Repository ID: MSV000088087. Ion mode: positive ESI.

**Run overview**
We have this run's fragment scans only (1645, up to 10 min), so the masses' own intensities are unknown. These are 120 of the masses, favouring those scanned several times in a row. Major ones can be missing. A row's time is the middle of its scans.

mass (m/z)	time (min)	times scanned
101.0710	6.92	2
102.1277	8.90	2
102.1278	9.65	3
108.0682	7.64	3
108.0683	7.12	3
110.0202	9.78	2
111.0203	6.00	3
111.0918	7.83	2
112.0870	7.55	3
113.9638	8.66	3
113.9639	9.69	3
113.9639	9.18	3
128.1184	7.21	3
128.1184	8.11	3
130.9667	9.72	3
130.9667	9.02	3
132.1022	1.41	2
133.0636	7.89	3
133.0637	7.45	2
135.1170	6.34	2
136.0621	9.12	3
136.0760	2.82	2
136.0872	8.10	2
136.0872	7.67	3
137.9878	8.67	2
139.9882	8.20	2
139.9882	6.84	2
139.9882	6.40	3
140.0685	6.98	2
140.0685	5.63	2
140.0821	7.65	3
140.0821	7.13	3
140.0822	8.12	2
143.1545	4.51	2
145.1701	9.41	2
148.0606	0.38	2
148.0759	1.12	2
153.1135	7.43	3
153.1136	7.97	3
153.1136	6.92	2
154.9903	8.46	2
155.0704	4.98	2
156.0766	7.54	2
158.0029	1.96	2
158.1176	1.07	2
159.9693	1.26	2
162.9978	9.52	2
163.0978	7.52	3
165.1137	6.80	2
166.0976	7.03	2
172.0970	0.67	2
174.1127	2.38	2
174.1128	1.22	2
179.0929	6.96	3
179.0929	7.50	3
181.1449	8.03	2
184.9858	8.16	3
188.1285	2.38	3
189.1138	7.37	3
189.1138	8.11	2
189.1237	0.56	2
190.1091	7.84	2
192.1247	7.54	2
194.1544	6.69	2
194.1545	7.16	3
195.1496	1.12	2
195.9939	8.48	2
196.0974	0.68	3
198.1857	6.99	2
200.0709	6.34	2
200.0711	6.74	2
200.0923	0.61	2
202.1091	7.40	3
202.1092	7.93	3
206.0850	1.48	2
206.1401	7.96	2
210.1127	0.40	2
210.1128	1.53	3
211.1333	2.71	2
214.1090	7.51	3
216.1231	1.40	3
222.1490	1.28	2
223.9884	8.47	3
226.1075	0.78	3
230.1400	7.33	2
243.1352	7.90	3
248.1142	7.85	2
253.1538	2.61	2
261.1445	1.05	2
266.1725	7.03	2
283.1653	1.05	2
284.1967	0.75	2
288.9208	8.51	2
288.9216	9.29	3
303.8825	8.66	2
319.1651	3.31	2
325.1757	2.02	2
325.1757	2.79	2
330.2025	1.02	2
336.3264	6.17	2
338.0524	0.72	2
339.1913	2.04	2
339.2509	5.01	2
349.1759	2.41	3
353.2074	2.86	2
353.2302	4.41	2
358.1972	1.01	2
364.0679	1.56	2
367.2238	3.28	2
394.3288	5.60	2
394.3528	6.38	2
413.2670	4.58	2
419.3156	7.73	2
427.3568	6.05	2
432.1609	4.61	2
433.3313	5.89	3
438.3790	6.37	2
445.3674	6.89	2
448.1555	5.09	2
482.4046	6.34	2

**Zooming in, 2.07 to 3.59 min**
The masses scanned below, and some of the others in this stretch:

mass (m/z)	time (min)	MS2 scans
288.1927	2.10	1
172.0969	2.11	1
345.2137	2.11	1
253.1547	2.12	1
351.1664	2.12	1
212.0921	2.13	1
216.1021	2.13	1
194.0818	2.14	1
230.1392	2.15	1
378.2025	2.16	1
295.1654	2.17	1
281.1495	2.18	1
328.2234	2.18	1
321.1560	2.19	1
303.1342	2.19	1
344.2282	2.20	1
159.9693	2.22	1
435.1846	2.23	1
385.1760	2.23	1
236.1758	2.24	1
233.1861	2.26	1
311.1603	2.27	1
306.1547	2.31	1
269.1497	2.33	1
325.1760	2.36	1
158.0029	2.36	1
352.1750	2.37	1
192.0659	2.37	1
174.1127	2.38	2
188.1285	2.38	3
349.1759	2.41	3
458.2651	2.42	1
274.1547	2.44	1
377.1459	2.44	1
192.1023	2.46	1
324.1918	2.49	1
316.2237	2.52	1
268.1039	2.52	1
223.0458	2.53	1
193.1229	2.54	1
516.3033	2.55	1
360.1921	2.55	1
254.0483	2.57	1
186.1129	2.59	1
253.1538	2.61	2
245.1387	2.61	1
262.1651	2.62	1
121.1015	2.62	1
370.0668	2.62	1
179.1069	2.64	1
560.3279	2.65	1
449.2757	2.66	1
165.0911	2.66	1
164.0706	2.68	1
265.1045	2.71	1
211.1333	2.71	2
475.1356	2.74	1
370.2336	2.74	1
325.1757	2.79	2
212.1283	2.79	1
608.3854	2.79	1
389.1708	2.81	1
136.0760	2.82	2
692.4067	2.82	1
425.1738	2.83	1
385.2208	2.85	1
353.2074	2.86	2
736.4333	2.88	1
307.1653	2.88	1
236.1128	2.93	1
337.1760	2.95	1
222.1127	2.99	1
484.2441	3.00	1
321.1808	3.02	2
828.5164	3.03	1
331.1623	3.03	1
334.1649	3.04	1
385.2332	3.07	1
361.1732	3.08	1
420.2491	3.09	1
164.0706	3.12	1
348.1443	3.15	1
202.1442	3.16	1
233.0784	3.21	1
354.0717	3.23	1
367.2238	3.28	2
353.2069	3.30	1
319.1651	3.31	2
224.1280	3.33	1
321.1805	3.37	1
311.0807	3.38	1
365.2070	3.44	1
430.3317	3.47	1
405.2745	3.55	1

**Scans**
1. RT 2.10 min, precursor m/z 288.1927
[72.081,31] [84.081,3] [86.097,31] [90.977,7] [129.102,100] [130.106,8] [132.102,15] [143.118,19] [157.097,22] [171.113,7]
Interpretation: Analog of ValylIsoleucine (CCC(C)C(NC(=O)C(N)C(C)C)C(=O)O); mass difference +57.0215, +C2H3NO. Ion C13H26N3O4+, neutral C13H25N3O4. The formula is firmer than the structure.
Assigned peaks:
- m/z 72.081 C4H10N+
- m/z 84.081 C5H10N+
- m/z 86.097 C5H12N+
- m/z 129.102 C6H13N2O+
- m/z 132.102 C6H14NO2+
- m/z 143.118 C7H15N2O+

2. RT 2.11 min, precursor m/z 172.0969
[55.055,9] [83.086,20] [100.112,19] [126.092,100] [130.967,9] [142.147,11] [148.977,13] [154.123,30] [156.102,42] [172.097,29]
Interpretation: Ion C8H14NO3+, likely [M+H]+ of C8H13NO3; structure open. (p = 0.92).
Assigned peaks:
- m/z 55.055 C4H7+
- m/z 83.086 C6H11+
- m/z 100.112 C6H14N+
- m/z 126.092 C7H12NO+
- m/z 172.097 C8H14NO3+ precursor

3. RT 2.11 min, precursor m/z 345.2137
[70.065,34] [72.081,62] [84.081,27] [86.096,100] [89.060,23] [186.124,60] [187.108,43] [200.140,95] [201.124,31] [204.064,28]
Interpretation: Ion C15H29N4O5+, likely [M+H]+ of C15H28N4O5; structure open. (p = 0.93).
Assigned peaks:
- m/z 70.065 C4H8N+
- m/z 72.081 C4H10N+
- m/z 84.081 C5H10N+
- m/z 86.096 C5H12N+
- m/z 89.060 C4H9O2+
- m/z 186.124 C8H16N3O2+
- m/z 187.108 C8H15N2O3+
- m/z 200.140 C9H18N3O2+
- m/z 201.124 C9H17N2O3+

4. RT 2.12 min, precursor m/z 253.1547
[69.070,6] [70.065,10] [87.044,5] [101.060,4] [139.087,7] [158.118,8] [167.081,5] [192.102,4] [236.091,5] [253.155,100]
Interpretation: Tentative composition C13H21N2O3+. Another ion of the same compound would help confirm this. (p = 0.63).
Assigned peaks:
- m/z 69.070 C5H9+
- m/z 70.065 C4H8N+
- m/z 87.044 C4H7O2+
- m/z 101.060 C5H9O2+
- m/z 139.087 C7H11N2O+
- m/z 158.118 C8H16NO2+
- m/z 167.081 C8H11N2O2+
- m/z 192.102 C11H14NO2+
- m/z 253.155 C13H21N2O3+ precursor

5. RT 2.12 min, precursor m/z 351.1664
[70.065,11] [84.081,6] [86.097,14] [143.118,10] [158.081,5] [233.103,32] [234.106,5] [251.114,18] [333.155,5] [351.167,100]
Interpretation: Ion C16H23N4O5+, likely [M+H]+ of C16H22N4O5; structure open. (p = 0.83).
Assigned peaks:
- m/z 70.065 C4H8N+
- m/z 84.081 C5H10N+
- m/z 86.097 C5H12N+
- m/z 143.118 C7H15N2O+
- m/z 158.081 C7H12NO3+
- m/z 233.103 C11H13N4O2+
- m/z 251.114 C11H15N4O3+
- m/z 333.155 C16H21N4O4+
- m/z 351.167 C16H23N4O5+ precursor

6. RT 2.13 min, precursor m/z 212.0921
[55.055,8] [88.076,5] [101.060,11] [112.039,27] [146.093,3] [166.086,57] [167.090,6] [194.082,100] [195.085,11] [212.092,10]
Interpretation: Ion C10H14NO4+, likely [M+H]+ of C10H13NO4; structure open. (p = 0.97).
Assigned peaks:
- m/z 55.055 C4H7+
- m/z 88.076 C4H10NO+
- m/z 101.060 C5H9O2+
- m/z 112.039 C5H6NO2+
- m/z 166.086 C9H12NO2+
- m/z 194.082 C10H12NO3+
- m/z 212.092 C10H14NO4+ precursor
Chance of each structure for C10H13NO4 [M+H]+:
- 4-(3-methyl-2,5-dioxopyrrol-1-yl)pentanoic acid, CC1=CC(=O)N(C(C)CCC(=O)O)C1=O: 7%
- 3-methyl-4-(3-methyl-2,5-dioxopyrrol-1-yl)butanoic acid, CC1=CC(=O)N(CC(C)CC(=O)O)C1=O: 3%
- something else: 90%

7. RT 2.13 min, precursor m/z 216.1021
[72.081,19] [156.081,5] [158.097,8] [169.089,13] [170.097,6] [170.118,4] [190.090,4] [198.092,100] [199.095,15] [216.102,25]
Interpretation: Ion C13H14NO2+, likely [M+H]+ of C13H13NO2; structure open. (p = 0.91).
Assigned peaks:
- m/z 156.081 C11H10N+
- m/z 158.097 C11H12N+
- m/z 169.089 C12H11N+•
- m/z 170.097 C12H12N+
- m/z 198.092 C13H12NO+
- m/z 216.102 C13H14NO2+ precursor

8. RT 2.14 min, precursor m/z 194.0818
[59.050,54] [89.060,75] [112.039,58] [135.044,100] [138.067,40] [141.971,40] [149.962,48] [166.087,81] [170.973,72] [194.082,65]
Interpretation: Tentative composition C10H12NO3+. (p = 0.68).
Assigned peaks:
- m/z 59.050 C3H7O+
- m/z 89.060 C4H9O2+
- m/z 112.039 C5H6NO2+
- m/z 135.044 C8H7O2+
- m/z 166.087 C9H12NO2+
- m/z 194.082 C10H12NO3+ precursor
Chance of each structure for C10H13NO4 [M+H-H2O]+:
- methyldopa, CC(N)(Cc1ccc(O)c(O)c1)C(=O)O: 26%
- something else: 74%

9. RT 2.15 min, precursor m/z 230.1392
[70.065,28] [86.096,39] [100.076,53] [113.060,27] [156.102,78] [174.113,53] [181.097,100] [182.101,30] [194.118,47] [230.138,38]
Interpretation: Ion C11H20NO4+, likely [M+H]+ of C11H19NO4; structure open. (p = 0.79).
Assigned peaks:
- m/z 70.065 C4H8N+
- m/z 86.096 C5H12N+
- m/z 100.076 C5H10NO+
- m/z 113.060 C6H9O2+
- m/z 156.102 C8H14NO2+
- m/z 174.113 C8H16NO3+
- m/z 194.118 C11H16NO2+
- m/z 230.138 C11H20NO4+ precursor

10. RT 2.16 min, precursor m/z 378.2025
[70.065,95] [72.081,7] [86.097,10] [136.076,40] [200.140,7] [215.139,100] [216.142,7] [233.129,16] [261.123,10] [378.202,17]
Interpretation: Tentatively Tyr-Pro-Val, CC(C)C(NC(=O)C1CCCN1C(=O)C(N)Cc1ccc(O)cc1)C(=O)O or a related isomer (C19H27N3O5, [M+H]+). (p = 0.68).
Assigned peaks:
- m/z 70.065 C4H8N+
- m/z 72.081 C4H10N+
- m/z 86.097 C5H12N+
- m/z 136.076 C8H10NO+
- m/z 200.140 C9H18N3O2+
- m/z 215.139 C10H19N2O3+
- m/z 233.129 C13H17N2O2+
- m/z 261.123 C14H17N2O3+
- m/z 378.202 C19H28N3O5+ precursor

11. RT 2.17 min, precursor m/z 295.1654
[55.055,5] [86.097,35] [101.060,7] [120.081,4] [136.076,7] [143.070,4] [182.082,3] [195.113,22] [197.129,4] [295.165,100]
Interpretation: Ion C15H23N2O4+, likely [M+H]+ of C15H22N2O4; structure open. (p = 0.78).
Assigned peaks:
- m/z 55.055 C4H7+
- m/z 86.097 C5H12N+
- m/z 101.060 C5H9O2+
- m/z 120.081 C8H10N+
- m/z 136.076 C8H10NO+
- m/z 143.070 C7H11O3+
- m/z 182.082 C9H12NO3+
- m/z 195.113 C10H15N2O2+
- m/z 197.129 C10H17N2O2+
- m/z 295.165 C15H23N2O4+ precursor

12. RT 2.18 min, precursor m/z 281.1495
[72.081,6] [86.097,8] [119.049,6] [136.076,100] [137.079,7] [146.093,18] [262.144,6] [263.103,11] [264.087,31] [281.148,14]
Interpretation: Tentatively Tyrosyl-Valine, CC(C)C(NC(=O)C(N)Cc1ccc(O)cc1)C(=O)O or a related isomer (C14H20N2O4, [M+H]+). (p = 0.65). Class: Carboxylic acids and derivatives.
Assigned peaks:
- m/z 72.081 C4H10N+
- m/z 86.097 C5H12N+
- m/z 119.049 C8H7O+
- m/z 136.076 C8H10NO+
- m/z 281.148 C14H21N2O4+ precursor
Chance of each structure for C14H20N2O4 [M+H]+:
- Tyrosyl-Valine, CC(C)C(NC(=O)C(N)Cc1ccc(O)cc1)C(=O)O: 43%
- something else: 57%

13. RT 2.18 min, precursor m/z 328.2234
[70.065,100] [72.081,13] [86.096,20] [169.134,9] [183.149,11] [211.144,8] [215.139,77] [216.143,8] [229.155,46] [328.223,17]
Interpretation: Ion C16H30N3O4+, likely [M+H]+ of C16H29N3O4; structure open. (p = 0.99).
Assigned peaks:
- m/z 70.065 C4H8N+
- m/z 72.081 C4H10N+
- m/z 86.096 C5H12N+
- m/z 169.134 C9H17N2O+
- m/z 183.149 C10H19N2O+
- m/z 211.144 C11H19N2O2+
- m/z 215.139 C10H19N2O3+
- m/z 229.155 C11H21N2O3+
- m/z 328.223 C16H30N3O4+ precursor
Chance of each structure for C16H29N3O4 [M+H]+:
- Ile-Pro-Val, CCC(C)C(N)C(=O)N1CCCC1C(=O)NC(C(=O)O)C(C)C: 28%
- Leu-Pro-Val, CC(C)CC(N)C(=O)N1CCCC1C(=O)NC(C(=O)O)C(C)C: 10%
- CCC(C)C(NC(=O)C1CCCN1C(=O)C(N)C(C)C)C(=O)O: 3%
- something else: 59%

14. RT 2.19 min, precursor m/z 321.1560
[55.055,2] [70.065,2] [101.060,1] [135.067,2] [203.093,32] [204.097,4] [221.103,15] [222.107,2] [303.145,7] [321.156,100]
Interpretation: Tentative composition C15H21N4O4+. Another ion of the same compound would help confirm this. (p = 0.56).
Assigned peaks:
- m/z 55.055 C4H7+
- m/z 70.065 C4H8N+
- m/z 101.060 C5H9O2+
- m/z 135.067 C6H7N4+
- m/z 203.093 C10H11N4O+
- m/z 221.103 C10H13N4O2+
- m/z 303.145 C15H19N4O3+
- m/z 321.156 C15H21N4O4+ precursor

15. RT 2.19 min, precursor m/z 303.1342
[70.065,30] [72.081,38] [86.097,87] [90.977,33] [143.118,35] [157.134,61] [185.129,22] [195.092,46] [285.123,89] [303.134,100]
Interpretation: [M+H]+ of C16H18N2O4; best candidate, uncertain: Aspergillspin B, OCC(O)C(O)CC(O)c1nccc2c1[nH]c1ccccc12. (p = 0.59).
Assigned peaks:
- m/z 70.065 C4H8N+
- m/z 72.081 C4H10N+
- m/z 86.097 C5H12N+
- m/z 195.092 C13H11N2+
- m/z 285.123 C16H17N2O3+
- m/z 303.134 C16H19N2O4+ precursor
Chance of each structure for C16H18N2O4 [M+H]+:
- Aspergillspin B, OCC(O)C(O)CC(O)c1nccc2c1[nH]c1ccccc12: 59%
- something else: 41%

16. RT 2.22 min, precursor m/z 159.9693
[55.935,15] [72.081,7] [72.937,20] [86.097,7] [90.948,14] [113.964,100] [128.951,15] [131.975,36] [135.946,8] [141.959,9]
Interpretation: Likely inorganic or metal-containing ion. (p = 0.80)

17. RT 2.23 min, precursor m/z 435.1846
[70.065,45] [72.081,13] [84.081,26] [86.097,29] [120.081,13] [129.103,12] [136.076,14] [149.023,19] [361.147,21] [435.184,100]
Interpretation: By mass alone: 136.076 C8H10NO+, 129.103 C6H13N2O+, 120.081 C8H10N+, 86.097 C5H12N+, 84.081 C5H10N+, 72.081 C4H10N+, 70.065 C4H8N+. No formula scored well. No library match.

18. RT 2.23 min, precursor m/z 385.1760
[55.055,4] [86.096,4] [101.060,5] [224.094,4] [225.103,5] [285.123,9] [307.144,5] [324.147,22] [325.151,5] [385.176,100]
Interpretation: Ion C21H25N2O5+, likely [M+H]+ of C21H24N2O5; structure open. A better scan would help confirm this. (p = 0.72).
Assigned peaks:
- m/z 55.055 C4H7+
- m/z 86.096 C5H12N+
- m/z 101.060 C5H9O2+
- m/z 224.094 C14H12N2O+•
- m/z 225.103 C14H13N2O+
- m/z 285.123 C16H17N2O3+
- m/z 307.144 C19H19N2O2+
- m/z 324.147 C19H20N2O3+•
- m/z 385.176 C21H25N2O5+ precursor
Chance of each structure for C21H21NO5 [M+NH4]+:
- (4-oxo-3-phenoxychromen-7-yl) 2-amino-3-methylpentanoate, CCC(C)C(N)C(=O)Oc1ccc2c(=O)c(Oc3ccccc3)coc2c1: 11%
- something else: 89%

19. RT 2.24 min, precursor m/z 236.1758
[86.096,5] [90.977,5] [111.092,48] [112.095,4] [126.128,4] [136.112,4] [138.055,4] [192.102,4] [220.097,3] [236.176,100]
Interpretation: The ion is C13H22N3O+. (p = 0.99).
Assigned peaks:
- m/z 86.096 C5H12N+
- m/z 111.092 C6H11N2+
- m/z 126.128 C8H16N+
- m/z 136.112 C9H14N+
- m/z 236.176 C13H22N3O+ precursor

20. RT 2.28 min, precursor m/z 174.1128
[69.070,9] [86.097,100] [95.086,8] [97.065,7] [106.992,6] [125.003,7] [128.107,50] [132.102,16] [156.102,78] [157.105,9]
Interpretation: Ion C8H16NO3+, likely [M+H]+ of C8H15NO3; structure open. (p = 0.97).
Assigned peaks:
- m/z 69.070 C5H9+
- m/z 86.097 C5H12N+
- m/z 95.086 C7H11+
- m/z 97.065 C6H9O+
- m/z 128.107 C7H14NO+
- m/z 132.102 C6H14NO2+
- m/z 156.102 C8H14NO2+
Chance of each structure for C8H15NO3 [M+H]+:
- N-acetyl-l-leucine, CC(=O)NC(CC(C)C)C(=O)O: 8%
- acetyl (2S,3S)-2-amino-3-methylpentanoate, CCC(C)C(N)C(=O)OC(C)=O: 4%
- N-Acetyl-allo-isoleucine, CCC(C)C(NC(C)=O)C(=O)O: 4%
- N-acetyl-d-norleucine, CCCCC(NC(C)=O)C(=O)O: 3%
- something else: 81%

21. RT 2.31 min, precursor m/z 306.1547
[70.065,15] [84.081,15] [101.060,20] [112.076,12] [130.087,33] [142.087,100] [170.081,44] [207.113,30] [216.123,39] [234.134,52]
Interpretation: Tentative composition C13H24NO7+. (p = 0.83).
Assigned peaks:
- m/z 70.065 C4H8N+
- m/z 84.081 C5H10N+
- m/z 101.060 C5H9O2+
- m/z 112.076 C6H10NO+
- m/z 130.087 C6H12NO2+
- m/z 142.087 C7H12NO2+
- m/z 170.081 C8H12NO3+
- m/z 216.123 C10H18NO4+
- m/z 234.134 C10H20NO5+
Chance of each structure for C13H23NO7 [M+H]+:
- CC1OCC(O)C(O)C1NC1C=C(CO)C(O)C(O)C1O: 20%
- COC(=O)CCN(CCOCCOC=O)CCC(=O)OC: 5%
- something else: 75%

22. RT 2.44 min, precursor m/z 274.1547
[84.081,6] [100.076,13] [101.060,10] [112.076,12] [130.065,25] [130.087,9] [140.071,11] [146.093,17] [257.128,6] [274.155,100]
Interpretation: The ion is C15H20N3O2+. (p = 0.98).
Assigned peaks:
- m/z 84.081 C5H10N+
- m/z 100.076 C5H10NO+
- m/z 101.060 C5H9O2+
- m/z 112.076 C6H10NO+
- m/z 130.065 C9H8N+
- m/z 130.087 C6H12NO2+
- m/z 140.071 C7H10NO2+
- m/z 146.093 C5H12N3O2+
- m/z 257.128 C15H17N2O2+
- m/z 274.155 C15H20N3O2+ precursor

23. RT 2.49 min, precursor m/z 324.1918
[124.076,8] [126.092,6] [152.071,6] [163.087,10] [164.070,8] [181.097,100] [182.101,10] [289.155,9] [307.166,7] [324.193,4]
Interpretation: Tentative composition C16H26N3O4+. Another ion of the same compound would help confirm this. (p = 0.68).
Assigned peaks:
- m/z 124.076 C7H10NO+
- m/z 126.092 C7H12NO+
- m/z 152.071 C8H10NO2+
- m/z 163.087 C9H11N2O+
- m/z 164.070 C9H10NO2+
- m/z 181.097 C9H13N2O2+
- m/z 289.155 C16H21N2O3+
- m/z 307.166 C16H23N2O4+
- m/z 324.193 C16H26N3O4+ precursor

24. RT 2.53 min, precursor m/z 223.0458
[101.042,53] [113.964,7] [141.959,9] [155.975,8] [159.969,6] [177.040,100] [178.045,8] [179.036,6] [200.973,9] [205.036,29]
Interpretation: Ion C8H15O3S2+, likely [M+H]+ of C8H14O3S2; structure open. (p = 0.95).
Assigned peaks:
- m/z 101.042 C5H9S+
- m/z 177.040 C7H13OS2+
- m/z 205.036 C8H13O2S2+
Chance of each structure for C8H14O3S2 [M+H]+:
- O=C(O)C(O)CCCC1CCSS1 (in silico): 16%
- 5-(1-oxodithiolan-3-yl)pentanoic acid, O=C(O)CCCCC1CC[S+]([O-])S1: 7%
- 2-(dithiolan-4-yl)-2-hydroxypentanoic acid, CCCC(O)(C(=O)O)C1CSSC1: 3%
- 5-(2-oxodithiolan-3-yl)pentanoic acid, O=C(O)CCCCC1CCS[S+]1[O-]: 3%
- 5-(5-hydroxydithiolan-3-yl)pentanoic acid, O=C(O)CCCCC1CC(O)SS1: 3%
- something else: 68%

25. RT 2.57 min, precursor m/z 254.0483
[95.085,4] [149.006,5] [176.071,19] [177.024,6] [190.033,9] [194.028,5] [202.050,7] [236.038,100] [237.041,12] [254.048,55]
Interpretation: Ion C11H12NO4S+, likely [M+H]+ of C11H11NO4S; structure open. (p = 0.70).
Assigned peaks:
- m/z 149.006 C8H5OS+
- m/z 176.071 C10H10NO2+
- m/z 190.033 C10H8NOS+
- m/z 194.028 C9H8NO2S+
- m/z 202.050 C11H8NO3+
- m/z 236.038 C11H10NO3S+
- m/z 254.048 C11H12NO4S+ precursor

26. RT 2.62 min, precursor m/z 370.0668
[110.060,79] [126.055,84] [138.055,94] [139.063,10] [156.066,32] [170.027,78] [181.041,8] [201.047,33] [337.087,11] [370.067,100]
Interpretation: Ion C15H14F2N3O4S+, likely [M+H]+ of C15H13F2N3O4S; structure open. (p = 0.98). Class: Benzimidazoles.
Assigned peaks:
- m/z 110.060 C6H8NO+
- m/z 126.055 C6H8NO2+
- m/z 138.055 C7H8NO2+
- m/z 181.041 C8H6FN2O2+
- m/z 337.087 C15H13F2N3O4+•
- m/z 370.067 C15H14F2N3O4S+ precursor

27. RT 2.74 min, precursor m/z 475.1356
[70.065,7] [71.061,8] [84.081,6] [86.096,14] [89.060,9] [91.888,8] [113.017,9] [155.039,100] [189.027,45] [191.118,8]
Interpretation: By mass alone: 89.060 C4H9O2+, 86.096 C5H12N+, 84.081 C5H10N+, 71.061 C3H7N2+, 70.065 C4H8N+. No formula scored well. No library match.

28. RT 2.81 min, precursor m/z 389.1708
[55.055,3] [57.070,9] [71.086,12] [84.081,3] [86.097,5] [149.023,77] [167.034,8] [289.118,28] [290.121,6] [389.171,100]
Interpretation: Ion C20H25N2O6+, likely [M+H]+ of C20H24N2O6; structure open. (p = 0.80).
Assigned peaks:
- m/z 55.055 C4H7+
- m/z 57.070 C4H9+
- m/z 71.086 C5H11+
- m/z 86.097 C5H12N+
- m/z 149.023 C8H5O3+
- m/z 167.034 C8H7O4+
- m/z 289.118 C15H17N2O4+
- m/z 389.171 C20H25N2O6+ precursor

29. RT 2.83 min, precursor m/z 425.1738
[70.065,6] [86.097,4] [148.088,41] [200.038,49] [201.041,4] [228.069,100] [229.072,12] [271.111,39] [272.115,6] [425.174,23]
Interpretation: Ion C20H29N2O6S+, likely [M+H]+ of C20H28N2O6S; structure open. (p = 0.97).
Assigned peaks:
- m/z 70.065 C4H8N+
- m/z 86.097 C5H12N+
- m/z 148.088 C10H12O+•
- m/z 200.038 C8H10NO3S+
- m/z 228.069 C10H14NO3S+
- m/z 271.111 C12H19N2O3S+
- m/z 425.174 C20H29N2O6S+ precursor
Chance of each structure for C20H28N2O6S [M+H]+:
- CCOc1ccc(O)cc1OCCNC(C)Cc1ccc(OC)c(S(N)(=O)=O)c1: 21%
- CCOc1cc(O)ccc1OCCNC(C)Cc1ccc(OC)c(S(N)(=O)=O)c1: 15%
- something else: 64%

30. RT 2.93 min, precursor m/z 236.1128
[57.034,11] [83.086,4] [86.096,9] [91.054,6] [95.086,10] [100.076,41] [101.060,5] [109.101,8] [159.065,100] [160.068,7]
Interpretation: The ion is C9H18NO6+. (p = 1.00).
Assigned peaks:
- m/z 57.034 C3H5O+
- m/z 91.054 C7H7+
- m/z 95.086 C7H11+
- m/z 101.060 C5H9O2+
- m/z 109.101 C8H13+
- m/z 159.065 C7H11O4+

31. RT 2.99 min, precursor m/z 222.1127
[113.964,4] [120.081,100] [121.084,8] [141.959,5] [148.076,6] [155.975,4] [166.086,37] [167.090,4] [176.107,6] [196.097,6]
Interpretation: Level 3: C12H15NO3 | [M+H]+ | CCC(=O)NC(Cc1ccccc1)C(=O)O or isomer.
Assigned peaks:
- m/z 120.081 C8H10N+
- m/z 166.086 C9H12NO2+
- m/z 176.107 C11H14NO+

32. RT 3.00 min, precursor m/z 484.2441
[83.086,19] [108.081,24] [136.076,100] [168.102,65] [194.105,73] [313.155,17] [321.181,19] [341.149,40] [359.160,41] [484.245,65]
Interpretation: The ion is C26H34N3O6+. (p = 0.92).
Assigned peaks:
- m/z 83.086 C6H11+
- m/z 108.081 C7H10N+
- m/z 136.076 C8H10NO+
- m/z 168.102 C9H14NO2+
- m/z 194.105 C10H14N2O2+•
- m/z 313.155 C18H21N2O3+
- m/z 321.181 C17H25N2O4+
- m/z 341.149 C19H21N2O4+
- m/z 359.160 C19H23N2O5+
- m/z 484.245 C26H34N3O6+ precursor

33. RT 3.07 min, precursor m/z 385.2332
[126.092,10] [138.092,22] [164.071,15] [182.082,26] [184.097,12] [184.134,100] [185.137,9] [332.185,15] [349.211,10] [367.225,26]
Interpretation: Ion C19H33N2O6+; neutral C19H32N2O6, RDBE 5; structure open.
Assigned peaks:
- m/z 126.092 C7H12NO+
- m/z 138.092 C8H12NO+
- m/z 164.071 C9H10NO2+
- m/z 182.082 C9H12NO3+
- m/z 184.097 C9H14NO3+
- m/z 184.134 C10H18NO2+
- m/z 332.185 C19H26NO4+
- m/z 349.211 C19H29N2O4+

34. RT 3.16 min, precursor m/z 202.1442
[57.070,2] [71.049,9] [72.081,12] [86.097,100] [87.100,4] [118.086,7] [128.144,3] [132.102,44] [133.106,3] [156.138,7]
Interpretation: Ion C10H20NO3+, likely [M+H]+ of C10H19NO3; structure open. (p = 0.98).
Assigned peaks:
- m/z 71.049 C4H7O+
- m/z 72.081 C4H10N+
- m/z 86.097 C5H12N+
- m/z 118.086 C5H12NO2+
- m/z 132.102 C6H14NO2+
- m/z 156.138 C9H18NO+

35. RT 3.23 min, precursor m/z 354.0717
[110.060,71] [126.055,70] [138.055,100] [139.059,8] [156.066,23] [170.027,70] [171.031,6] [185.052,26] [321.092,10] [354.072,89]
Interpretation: Tentative: 4'-O-Demethyl pantoprazole sulfide (C15H13F2N3O3S, [M+H]+), COc1c(CSc2nc3ccc(OC(F)F)cc3[nH]2)[nH]ccc1=O, or a close isomer.
Assigned peaks:
- m/z 110.060 C6H8NO+
- m/z 126.055 C6H8NO2+
- m/z 170.027 C7H8NO2S+
- m/z 185.052 C8H7F2N2O+
- m/z 321.092 C15H13F2N3O3+•
- m/z 354.072 C15H14F2N3O3S+ precursor

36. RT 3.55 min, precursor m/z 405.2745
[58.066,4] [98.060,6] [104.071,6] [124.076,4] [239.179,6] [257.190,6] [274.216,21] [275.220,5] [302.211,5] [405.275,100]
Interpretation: Ion C23H37N2O4+, likely [M+H]+ of C23H36N2O4; structure open. (p = 0.85).
Assigned peaks:
- m/z 58.066 C3H8N+
- m/z 98.060 C5H8NO+
- m/z 104.071 C4H10NO2+
- m/z 124.076 C7H10NO+
- m/z 239.179 C18H23+
- m/z 257.190 C18H25O+
- m/z 274.216 C18H28NO+
- m/z 302.211 C19H28NO2+
- m/z 405.275 C23H37N2O4+ precursor

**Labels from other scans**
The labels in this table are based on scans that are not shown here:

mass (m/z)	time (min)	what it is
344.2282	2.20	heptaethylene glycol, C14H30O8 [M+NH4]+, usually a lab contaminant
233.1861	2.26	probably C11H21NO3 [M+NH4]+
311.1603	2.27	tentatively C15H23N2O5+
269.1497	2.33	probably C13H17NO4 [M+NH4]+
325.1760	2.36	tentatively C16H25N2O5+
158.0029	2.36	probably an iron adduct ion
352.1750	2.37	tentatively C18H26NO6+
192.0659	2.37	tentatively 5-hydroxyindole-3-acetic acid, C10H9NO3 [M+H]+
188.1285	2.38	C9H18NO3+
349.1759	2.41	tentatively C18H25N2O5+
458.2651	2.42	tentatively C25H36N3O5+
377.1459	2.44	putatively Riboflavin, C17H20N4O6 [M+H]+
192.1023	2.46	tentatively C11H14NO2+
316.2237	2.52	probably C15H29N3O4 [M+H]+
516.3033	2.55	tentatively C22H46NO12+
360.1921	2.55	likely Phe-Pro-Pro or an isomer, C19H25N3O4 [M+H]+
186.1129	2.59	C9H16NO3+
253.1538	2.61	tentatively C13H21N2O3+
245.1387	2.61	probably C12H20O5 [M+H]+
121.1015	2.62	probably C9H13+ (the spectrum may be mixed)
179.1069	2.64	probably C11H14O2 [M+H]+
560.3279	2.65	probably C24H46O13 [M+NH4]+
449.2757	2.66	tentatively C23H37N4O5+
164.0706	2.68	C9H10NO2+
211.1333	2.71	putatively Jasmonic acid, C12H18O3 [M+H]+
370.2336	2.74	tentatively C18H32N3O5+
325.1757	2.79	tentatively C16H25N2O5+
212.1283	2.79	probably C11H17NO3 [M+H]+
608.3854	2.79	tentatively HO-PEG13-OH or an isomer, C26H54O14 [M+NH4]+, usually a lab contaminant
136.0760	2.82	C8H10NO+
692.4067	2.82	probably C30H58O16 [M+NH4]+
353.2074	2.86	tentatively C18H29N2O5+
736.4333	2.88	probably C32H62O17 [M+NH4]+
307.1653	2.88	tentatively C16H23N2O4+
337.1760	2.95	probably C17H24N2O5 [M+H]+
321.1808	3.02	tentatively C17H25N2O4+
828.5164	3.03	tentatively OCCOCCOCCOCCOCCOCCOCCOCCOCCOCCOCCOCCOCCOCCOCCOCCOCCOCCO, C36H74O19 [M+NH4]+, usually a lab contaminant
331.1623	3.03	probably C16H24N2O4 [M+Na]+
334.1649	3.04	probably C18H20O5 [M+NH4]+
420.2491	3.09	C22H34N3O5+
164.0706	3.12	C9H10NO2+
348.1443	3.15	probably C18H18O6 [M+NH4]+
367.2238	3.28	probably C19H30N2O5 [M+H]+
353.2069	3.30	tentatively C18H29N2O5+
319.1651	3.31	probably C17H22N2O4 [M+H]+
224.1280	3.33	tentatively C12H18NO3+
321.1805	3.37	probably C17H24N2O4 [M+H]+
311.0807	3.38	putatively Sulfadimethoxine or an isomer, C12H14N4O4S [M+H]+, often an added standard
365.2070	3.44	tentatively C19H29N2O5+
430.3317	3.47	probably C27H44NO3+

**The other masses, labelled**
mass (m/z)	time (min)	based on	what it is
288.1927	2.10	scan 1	C13H26N3O4+
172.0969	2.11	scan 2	probably C8H13NO3 [M+H]+
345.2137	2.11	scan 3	probably C15H28N4O5 [M+H]+
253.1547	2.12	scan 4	tentatively C13H21N2O3+
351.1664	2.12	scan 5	probably C16H22N4O5 [M+H]+
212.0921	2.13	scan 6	probably C10H13NO4 [M+H]+
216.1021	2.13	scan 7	probably C13H13NO2 [M+H]+
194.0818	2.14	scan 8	tentatively C10H12NO3+
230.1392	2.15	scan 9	probably C11H19NO4 [M+H]+
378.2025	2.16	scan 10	tentatively Tyr-Pro-Val or an isomer, C19H27N3O5 [M+H]+
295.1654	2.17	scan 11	probably C15H22N2O4 [M+H]+
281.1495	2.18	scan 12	tentatively Tyrosyl-Valine or an isomer, C14H20N2O4 [M+H]+
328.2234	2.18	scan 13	probably C16H29N3O4 [M+H]+
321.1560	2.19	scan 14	tentatively C15H21N4O4+
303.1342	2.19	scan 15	tentatively Aspergillspin B, C16H18N2O4 [M+H]+
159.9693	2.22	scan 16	probably an inorganic or metal-containing ion
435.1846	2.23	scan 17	not assigned
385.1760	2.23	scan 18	probably C21H24N2O5 [M+H]+
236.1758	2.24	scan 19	C13H22N3O+
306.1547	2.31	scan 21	tentatively C13H24NO7+
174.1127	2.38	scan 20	probably C8H15NO3 [M+H]+
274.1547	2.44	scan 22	C15H20N3O2+
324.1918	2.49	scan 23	tentatively C16H26N3O4+
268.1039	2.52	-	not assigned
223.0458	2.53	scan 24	probably C8H14O3S2 [M+H]+
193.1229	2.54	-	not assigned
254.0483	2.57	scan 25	probably C11H11NO4S [M+H]+
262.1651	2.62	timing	probably [M+NH4]+ of the molecule that gives 245.1387 (C12H20O5)
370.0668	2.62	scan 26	probably C15H13F2N3O4S [M+H]+
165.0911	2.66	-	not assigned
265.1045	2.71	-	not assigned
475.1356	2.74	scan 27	not assigned
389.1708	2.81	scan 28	probably C20H24N2O6 [M+H]+
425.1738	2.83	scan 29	probably C20H28N2O6S [M+H]+
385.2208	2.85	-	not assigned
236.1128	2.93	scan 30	C9H18NO6+
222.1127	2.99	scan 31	tentatively CCC(=O)NC(Cc1ccccc1)C(=O)O or an isomer, C12H15NO3 [M+H]+
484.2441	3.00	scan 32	C26H34N3O6+
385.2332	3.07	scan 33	C19H33N2O6+
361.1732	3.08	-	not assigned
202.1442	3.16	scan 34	probably C10H19NO3 [M+H]+
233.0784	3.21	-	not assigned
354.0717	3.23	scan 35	tentatively 4'-O-Demethyl pantoprazole sulfide or an isomer, C15H13F2N3O3S [M+H]+
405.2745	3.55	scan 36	probably C23H36N2O4 [M+H]+

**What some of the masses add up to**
- At 2.61 min, 2 masses probably come from one molecule, C12H20O5: 245.1387 [M+H]+ and 262.1651 [M+NH4]+.